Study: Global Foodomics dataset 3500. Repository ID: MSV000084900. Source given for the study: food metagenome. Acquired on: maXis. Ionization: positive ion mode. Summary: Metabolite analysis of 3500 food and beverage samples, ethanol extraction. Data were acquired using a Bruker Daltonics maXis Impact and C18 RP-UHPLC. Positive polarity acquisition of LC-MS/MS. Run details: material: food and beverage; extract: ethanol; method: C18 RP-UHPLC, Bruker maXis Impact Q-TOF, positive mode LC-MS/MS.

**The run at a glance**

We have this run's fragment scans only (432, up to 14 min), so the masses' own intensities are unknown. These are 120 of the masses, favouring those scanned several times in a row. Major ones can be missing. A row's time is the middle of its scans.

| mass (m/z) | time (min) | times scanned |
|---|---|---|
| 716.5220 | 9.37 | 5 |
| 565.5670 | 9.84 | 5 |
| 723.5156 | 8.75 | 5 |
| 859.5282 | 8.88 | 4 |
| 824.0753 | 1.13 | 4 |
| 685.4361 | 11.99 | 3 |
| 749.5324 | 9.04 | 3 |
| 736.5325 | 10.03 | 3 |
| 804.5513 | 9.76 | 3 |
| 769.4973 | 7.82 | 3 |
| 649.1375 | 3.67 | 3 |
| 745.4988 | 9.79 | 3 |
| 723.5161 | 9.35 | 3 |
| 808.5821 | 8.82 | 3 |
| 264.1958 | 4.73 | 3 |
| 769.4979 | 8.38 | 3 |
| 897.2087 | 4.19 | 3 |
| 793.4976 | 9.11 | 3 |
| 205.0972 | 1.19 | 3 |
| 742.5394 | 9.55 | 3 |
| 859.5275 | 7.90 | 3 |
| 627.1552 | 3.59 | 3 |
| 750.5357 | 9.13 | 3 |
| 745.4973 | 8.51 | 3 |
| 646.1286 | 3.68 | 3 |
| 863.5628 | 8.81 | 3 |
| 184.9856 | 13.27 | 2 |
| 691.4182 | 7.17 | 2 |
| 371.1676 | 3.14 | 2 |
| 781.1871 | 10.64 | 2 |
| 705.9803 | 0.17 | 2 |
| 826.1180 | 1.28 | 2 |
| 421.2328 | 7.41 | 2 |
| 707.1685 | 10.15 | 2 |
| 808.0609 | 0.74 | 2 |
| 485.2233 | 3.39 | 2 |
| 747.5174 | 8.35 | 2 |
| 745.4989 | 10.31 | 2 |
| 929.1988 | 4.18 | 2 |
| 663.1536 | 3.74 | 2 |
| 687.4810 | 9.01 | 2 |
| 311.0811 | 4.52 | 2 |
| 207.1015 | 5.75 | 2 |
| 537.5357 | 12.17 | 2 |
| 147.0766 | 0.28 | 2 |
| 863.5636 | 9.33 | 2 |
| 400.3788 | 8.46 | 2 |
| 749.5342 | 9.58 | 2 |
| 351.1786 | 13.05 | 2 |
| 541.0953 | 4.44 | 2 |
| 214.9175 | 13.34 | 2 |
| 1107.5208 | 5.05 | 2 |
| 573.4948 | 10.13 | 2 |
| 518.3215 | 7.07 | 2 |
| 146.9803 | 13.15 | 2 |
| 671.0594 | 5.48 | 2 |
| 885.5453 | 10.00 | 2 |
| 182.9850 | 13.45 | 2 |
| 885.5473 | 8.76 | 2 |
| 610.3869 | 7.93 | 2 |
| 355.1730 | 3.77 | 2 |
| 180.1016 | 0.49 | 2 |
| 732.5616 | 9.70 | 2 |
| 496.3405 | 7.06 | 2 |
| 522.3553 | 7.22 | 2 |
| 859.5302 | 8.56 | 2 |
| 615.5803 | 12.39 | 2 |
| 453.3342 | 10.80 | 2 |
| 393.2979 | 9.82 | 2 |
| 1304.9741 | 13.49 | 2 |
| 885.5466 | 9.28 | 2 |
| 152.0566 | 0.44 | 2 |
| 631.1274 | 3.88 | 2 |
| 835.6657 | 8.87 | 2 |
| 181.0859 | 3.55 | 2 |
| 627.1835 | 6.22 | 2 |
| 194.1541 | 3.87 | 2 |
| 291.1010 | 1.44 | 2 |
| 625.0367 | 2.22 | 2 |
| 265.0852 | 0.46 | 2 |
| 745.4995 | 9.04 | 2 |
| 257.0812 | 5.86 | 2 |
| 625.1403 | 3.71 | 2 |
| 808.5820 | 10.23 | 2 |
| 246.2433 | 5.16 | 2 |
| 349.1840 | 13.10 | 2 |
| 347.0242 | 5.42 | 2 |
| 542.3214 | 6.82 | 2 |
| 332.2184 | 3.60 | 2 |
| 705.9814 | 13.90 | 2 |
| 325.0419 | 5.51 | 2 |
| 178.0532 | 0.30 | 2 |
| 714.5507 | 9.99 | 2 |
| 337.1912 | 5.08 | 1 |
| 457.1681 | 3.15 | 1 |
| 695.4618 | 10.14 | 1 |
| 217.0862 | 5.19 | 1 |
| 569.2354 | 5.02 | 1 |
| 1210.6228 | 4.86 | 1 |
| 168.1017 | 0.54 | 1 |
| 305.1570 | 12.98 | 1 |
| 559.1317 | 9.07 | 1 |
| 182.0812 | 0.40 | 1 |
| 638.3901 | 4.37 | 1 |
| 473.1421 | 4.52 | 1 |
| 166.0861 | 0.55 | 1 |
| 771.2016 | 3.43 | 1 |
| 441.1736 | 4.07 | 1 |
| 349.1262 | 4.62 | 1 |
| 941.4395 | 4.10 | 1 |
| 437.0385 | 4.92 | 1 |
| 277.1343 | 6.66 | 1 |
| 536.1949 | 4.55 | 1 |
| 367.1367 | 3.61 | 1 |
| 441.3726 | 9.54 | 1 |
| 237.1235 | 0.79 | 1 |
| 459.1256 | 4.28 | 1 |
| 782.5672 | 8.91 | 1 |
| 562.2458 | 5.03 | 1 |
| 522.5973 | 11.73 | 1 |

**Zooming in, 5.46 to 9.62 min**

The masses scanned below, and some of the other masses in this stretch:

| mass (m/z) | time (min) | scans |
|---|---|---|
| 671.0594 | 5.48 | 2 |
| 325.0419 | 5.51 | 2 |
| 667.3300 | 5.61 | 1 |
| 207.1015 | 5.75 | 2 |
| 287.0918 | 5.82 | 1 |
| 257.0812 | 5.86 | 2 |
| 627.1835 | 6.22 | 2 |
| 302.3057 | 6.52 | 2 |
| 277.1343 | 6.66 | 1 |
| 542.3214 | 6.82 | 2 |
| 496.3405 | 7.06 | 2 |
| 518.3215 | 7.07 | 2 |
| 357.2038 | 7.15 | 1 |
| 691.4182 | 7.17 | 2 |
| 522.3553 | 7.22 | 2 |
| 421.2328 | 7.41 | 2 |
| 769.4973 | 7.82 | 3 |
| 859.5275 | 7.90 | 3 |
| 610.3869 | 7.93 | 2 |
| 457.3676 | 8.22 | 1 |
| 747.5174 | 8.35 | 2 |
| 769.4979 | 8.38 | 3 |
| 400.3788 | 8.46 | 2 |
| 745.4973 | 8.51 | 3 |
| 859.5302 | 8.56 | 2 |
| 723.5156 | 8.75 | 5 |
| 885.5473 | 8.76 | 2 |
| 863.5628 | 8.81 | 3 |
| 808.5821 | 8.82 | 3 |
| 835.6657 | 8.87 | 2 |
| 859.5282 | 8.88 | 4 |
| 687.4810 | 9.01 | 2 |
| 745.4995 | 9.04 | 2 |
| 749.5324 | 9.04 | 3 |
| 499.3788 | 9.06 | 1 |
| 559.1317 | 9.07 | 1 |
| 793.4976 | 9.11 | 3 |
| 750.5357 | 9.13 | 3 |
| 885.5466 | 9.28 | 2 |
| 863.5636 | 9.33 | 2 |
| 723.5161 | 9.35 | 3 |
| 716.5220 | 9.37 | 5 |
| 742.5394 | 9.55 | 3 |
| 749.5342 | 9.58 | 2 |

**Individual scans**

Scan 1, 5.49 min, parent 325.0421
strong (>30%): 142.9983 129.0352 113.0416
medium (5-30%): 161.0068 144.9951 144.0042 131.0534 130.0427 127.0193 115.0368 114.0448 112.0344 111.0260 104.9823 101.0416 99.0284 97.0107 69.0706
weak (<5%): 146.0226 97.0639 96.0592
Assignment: Ranked ion formulas (unconfirmed): C12H13N4O3S2+, score 0.09.

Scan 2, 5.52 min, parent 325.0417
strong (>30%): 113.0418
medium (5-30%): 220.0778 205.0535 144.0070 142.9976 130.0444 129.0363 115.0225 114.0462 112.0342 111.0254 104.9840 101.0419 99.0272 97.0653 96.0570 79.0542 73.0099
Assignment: Fragments with one fitting formula: 142.9976 C5H3O5+, 97.0653 C6H9O+, 79.0542 C6H7+.

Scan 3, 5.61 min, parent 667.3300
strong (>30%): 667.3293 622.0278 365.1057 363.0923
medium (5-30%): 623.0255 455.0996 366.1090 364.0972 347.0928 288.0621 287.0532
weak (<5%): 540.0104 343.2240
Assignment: Ion C32H52NaO13+, likely [M+Na]+ of C32H52O13; structure open.
Peak assignments: 287.0532 = C13H12NaO6+; 343.2240 = C20H32NaO3+; 347.0928 = C21H15O5+; 363.0923 = C14H19O11+; 365.1057 = C12H22NaO11+; 667.3293 = C32H52NaO13+ (precursor)

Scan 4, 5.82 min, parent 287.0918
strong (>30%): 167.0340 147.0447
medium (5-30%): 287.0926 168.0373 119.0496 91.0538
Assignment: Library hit: Sakuranetin; C16H14O5; [M+H]+; COc1cc(O)c2c(c1)OC(c1ccc(O)cc1)CC2=O. Compound class: Flavonoids.
Peak assignments: 91.0538 = C7H7+ benzyl/tropylium; 119.0496 = C8H7O+; 147.0447 = C9H7O2+; 167.0340 = C8H7O4+; 287.0926 = C16H15O5+ (precursor)

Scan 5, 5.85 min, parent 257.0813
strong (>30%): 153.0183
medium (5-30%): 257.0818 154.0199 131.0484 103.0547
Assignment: Pinocembrin, C15H12O4, [M+H]+, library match (level 2). SMILES O=C1CC(c2ccccc2)Oc2cc(O)cc(O)c21. (Flavonoids).
Peak assignments: 103.0547 = C8H7+; 131.0484 = C9H7O+; 153.0183 = C7H5O4+; 257.0818 = C15H13O4+ (precursor)

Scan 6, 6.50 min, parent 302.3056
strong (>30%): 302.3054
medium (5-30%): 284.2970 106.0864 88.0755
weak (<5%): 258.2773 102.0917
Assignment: Composition C18H40NO2+; not identified further.

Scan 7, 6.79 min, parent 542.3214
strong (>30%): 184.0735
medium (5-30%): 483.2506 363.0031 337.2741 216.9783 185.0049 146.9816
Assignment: Tentative composition C26H50NNaO7P+.
Peak assignments: 146.9816 = C2H5NaO4P+; 337.2741 = C21H37O3+

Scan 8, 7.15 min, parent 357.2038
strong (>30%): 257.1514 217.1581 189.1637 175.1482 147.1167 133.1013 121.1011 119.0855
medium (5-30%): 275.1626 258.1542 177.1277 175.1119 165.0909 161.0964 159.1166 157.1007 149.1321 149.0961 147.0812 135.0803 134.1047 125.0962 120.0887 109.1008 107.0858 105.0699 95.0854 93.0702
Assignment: Ion C20H30NaO4+, likely [M+Na]+ of C20H30O4; structure open.
Peak assignments: 93.0702 = C7H9+; 95.0854 = C7H11+; 105.0699 = C8H9+; 107.0858 = C8H11+; 109.1008 = C8H13+; 119.0855 = C9H11+; 121.1011 = C9H13+; 125.0962 = C8H13O+; 133.1013 = C10H13+; 135.0803 = C9H11O+; 147.0812 = C10H11O+; 147.1167 = C11H15+; 149.0961 = C10H13O+; 149.1321 = C11H17+; 157.1007 = C12H13+; 159.1166 = C12H15+; 161.0964 = C11H13O+; 165.0909 = C10H13O2+; 175.1119 = C12H15O+; 175.1482 = C13H19+; 177.1277 = C12H17O+; 189.1637 = C14H21+; 217.1581 = C15H21O+; 257.1514 = C15H22NaO2+; 275.1626 = C15H24NaO3+ (loss of C5H6O)
Candidates for C20H30O4 [M+Na]+, with the chance of each: Crispanone, CC=C(C)C(=O)OC1C=C(C)CCC2(O)C(C(C)C)CC(=O)C12C: 18%; Lapidine, CC=C(C)C(=O)OC1CC(C)=CC(=O)C2(C)CCC(O)(C(C)C)C12: 9%; not listed: 73%

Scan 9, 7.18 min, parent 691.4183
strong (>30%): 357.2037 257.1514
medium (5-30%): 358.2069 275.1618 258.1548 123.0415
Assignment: Elutes with scan 8, and the two masses fit one molecule, C20H30O4, as [M+Na]+ there and [2M+Na]+ here. The ion is then C40H60NaO8+.
Peak assignments: 123.0415 = C5H8NaO2+; 257.1514 = C15H22NaO2+; 275.1618 = C15H24NaO3+; 357.2037 = C20H30NaO4+

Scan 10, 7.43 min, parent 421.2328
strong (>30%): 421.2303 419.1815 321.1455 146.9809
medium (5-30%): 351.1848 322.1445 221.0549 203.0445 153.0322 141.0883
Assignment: Composition C18H39NaO7P+; not identified further. A better scan would help confirm this.

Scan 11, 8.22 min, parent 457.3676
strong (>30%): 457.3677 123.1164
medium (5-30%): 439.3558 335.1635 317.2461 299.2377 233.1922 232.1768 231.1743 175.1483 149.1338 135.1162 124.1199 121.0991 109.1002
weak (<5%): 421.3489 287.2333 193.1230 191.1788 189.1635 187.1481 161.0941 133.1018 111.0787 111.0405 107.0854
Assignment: Composition C30H49O3+; not identified further. Class: Prenol lipids.
Peak assignments: 107.0854 = C8H11+; 109.1002 = C8H13+; 123.1164 = C9H15+; 133.1018 = C10H13+; 135.1162 = C10H15+; 175.1483 = C13H19+; 187.1481 = C14H19+; 189.1635 = C14H21+; 191.1788 = C14H23+; 193.1230 = C12H17O2+; 231.1743 = C16H23O+; 299.2377 = C21H31O+; 439.3558 = C30H47O2+ (loss of H2O); 457.3677 = C30H49O3+ (precursor)
Candidates for C30H48O3 [M+H]+, with the chance of each: Beta-Boswellic acid, CC1CCC2(C)CCC3(C)C(=CCC4C5(C)CCC(O)C(C)(C(=O)O)C5CCC43C)C2C1C: 11%; 28-oxoallobetulin, CC1(C)CCC23CCC4(C)C(CCC5C6(C)CCC(O)C(C)(C)C6CCC54C)C2C1OC3=O: 7%; CC1(C)CC2C(=O)OC1C1C2CCC2(C)C1CCC1C3(C)CCC(O)C(C)(C)C3CCC12C: 6%; not listed: 76%

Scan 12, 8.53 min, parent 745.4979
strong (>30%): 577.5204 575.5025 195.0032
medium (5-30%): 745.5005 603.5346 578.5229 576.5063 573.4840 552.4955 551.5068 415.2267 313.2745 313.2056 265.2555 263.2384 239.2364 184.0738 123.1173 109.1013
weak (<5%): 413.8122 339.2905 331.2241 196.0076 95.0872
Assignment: Tentative composition C38H75NaO10P+.
Peak assignments: 109.1013 = C8H13+; 123.1173 = C9H15+; 195.0032 = C3H9NaO6P+; 239.2364 = C16H31O+; 313.2745 = C19H37O3+; 339.2905 = C21H39O3+; 573.4840 = C35H66NaO4+; 577.5204 = C37H69O4+; 603.5346 = C37H72NaO4+; 745.5005 = C38H75NaO10P+ (precursor)

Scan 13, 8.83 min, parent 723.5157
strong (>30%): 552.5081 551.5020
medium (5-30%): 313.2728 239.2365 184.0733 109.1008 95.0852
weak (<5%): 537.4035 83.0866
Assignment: Tentative composition C38H76O10P+.
Peak assignments: 95.0852 = C7H11+; 109.1008 = C8H13+; 239.2365 = C16H31O+; 313.2728 = C19H37O3+; 551.5020 = C35H67O4+

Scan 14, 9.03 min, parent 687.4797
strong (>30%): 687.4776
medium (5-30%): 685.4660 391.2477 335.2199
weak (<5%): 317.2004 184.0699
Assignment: Tentative composition C38H70O8P+. What was isolated is the M+2 isotope of that ion.

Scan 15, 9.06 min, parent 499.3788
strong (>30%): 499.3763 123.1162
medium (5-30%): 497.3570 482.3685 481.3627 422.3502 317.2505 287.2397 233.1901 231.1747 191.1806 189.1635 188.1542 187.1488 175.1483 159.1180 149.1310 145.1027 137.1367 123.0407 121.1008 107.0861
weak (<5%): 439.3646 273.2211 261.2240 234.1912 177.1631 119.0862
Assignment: Composition C32H51O4+; not identified further.
Peak assignments: 107.0861 = C8H11+; 119.0862 = C9H11+; 121.1008 = C9H13+; 123.1162 = C9H15+; 175.1483 = C13H19+; 177.1631 = C13H21+; 187.1488 = C14H19+; 189.1635 = C14H21+; 231.1747 = C16H23O+; 233.1901 = C16H25O+; 273.2211 = C19H29O+; 499.3763 = C32H51O4+ (precursor)

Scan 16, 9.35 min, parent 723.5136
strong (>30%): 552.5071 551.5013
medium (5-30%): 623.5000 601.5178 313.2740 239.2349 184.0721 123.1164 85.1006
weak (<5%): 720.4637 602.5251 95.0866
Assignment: Fragments with one fitting formula: 123.1164 C9H15+, 85.1006 C6H13+.

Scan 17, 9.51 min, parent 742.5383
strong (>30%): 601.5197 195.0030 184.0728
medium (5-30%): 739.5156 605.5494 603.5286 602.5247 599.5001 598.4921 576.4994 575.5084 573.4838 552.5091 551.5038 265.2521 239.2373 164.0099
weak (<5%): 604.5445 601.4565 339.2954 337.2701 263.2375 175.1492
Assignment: Tentative composition C41H77NO8P+.
Peak assignments: 164.0099 = C4H7NO4P+; 184.0728 = C5H15NO4P+; 239.2373 = C16H31O+; 263.2375 = C18H31O+; 265.2521 = C18H33O+; 551.5038 = C35H67O4+; 575.5084 = C40H65NO+•; 576.4994 = C36H66NO4+; 601.5197 = C39H69O4+; 605.5494 = C39H73O4+

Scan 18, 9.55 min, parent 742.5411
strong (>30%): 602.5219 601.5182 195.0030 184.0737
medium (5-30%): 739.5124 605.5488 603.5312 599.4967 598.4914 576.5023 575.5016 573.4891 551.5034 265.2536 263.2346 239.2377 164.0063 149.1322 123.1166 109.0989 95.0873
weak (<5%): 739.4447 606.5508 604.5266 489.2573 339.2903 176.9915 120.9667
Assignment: Tentative composition C41H77NO8P+.

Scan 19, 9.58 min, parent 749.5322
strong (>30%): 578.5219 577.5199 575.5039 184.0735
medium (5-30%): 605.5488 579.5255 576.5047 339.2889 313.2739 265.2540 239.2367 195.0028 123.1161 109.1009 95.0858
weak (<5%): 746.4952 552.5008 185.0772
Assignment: Fragments with one fitting formula: 109.1009 C8H13+, 95.0858 C7H11+.

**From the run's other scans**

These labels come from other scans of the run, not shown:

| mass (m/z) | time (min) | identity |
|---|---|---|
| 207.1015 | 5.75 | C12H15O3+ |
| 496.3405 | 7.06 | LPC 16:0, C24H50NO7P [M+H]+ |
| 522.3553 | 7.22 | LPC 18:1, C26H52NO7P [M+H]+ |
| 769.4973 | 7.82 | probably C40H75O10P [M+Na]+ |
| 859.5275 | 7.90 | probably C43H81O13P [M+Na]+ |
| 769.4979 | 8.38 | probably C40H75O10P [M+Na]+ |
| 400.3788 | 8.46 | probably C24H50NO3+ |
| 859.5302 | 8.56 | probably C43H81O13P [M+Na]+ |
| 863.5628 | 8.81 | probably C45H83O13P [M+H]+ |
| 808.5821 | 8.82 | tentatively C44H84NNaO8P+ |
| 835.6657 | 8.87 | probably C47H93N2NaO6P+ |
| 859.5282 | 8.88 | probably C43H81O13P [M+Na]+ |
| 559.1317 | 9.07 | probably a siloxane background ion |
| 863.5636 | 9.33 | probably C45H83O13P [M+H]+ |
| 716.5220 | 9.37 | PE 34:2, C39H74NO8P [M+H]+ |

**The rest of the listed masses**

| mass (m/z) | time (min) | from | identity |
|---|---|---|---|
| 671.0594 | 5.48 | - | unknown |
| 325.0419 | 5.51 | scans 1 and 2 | unknown |
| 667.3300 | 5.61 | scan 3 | probably C32H52O13 [M+Na]+ |
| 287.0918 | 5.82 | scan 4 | putatively Sakuranetin, C16H14O5 [M+H]+ |
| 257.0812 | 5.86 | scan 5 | putatively Pinocembrin, C15H12O4 [M+H]+ |
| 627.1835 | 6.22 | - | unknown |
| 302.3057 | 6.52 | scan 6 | C18H40NO2+ |
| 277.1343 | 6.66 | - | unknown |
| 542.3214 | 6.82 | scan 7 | tentatively C26H50NNaO7P+ |
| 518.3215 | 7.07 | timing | probably [M+Na]+ of the molecule that gives 496.3405 (LPC 16:0) |
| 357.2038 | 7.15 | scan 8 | probably C20H30O4 [M+Na]+ |
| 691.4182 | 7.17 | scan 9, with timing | probably [2M+Na]+ of the molecule that gives 357.2038 (C20H30O4) |
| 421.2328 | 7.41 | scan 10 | probably C18H39NaO7P+ |
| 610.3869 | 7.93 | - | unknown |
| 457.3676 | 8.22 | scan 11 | C30H49O3+ |
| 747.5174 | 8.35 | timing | probably [M+H]+ of the molecule that gives 769.4979 (C40H75O10P) |
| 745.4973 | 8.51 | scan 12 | tentatively C38H75NaO10P+ |
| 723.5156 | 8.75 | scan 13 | tentatively C38H76O10P+ |
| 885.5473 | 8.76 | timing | probably [M+Na]+ of the molecule that gives 863.5628 (C45H83O13P) |
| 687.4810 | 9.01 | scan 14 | perhaps an isotope peak of C38H70O8P+ |
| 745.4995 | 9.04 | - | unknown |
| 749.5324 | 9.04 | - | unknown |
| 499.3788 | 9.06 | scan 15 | C32H51O4+ |
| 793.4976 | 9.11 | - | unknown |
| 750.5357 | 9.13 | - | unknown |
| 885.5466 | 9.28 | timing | probably [M+Na]+ of the molecule that gives 863.5636 (C45H83O13P) |
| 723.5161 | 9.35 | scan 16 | unknown |
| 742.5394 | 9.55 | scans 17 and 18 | tentatively C41H77NO8P+ |
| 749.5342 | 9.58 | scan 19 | unknown |

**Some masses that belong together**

- At 7.06 min, 2 masses probably come from one molecule, LPC 16:0 (C24H50NO7P): 496.3405 [M+H]+ and 518.3215 [M+Na]+.
- At 7.15 min, 2 masses probably come from one molecule, C20H30O4: 357.2038 [M+Na]+ and 691.4182 [2M+Na]+.
- At 8.38 min, 2 masses probably come from one molecule, C40H75O10P: 769.4979 [M+Na]+ and 747.5174 [M+H]+.
- At 8.81 min, 2 masses probably come from one molecule, C45H83O13P: 863.5628 [M+H]+ and 885.5473 [M+Na]+.
- At 9.33 min, 2 masses probably come from one molecule, C45H83O13P: 863.5636 [M+H]+ and 885.5466 [M+Na]+.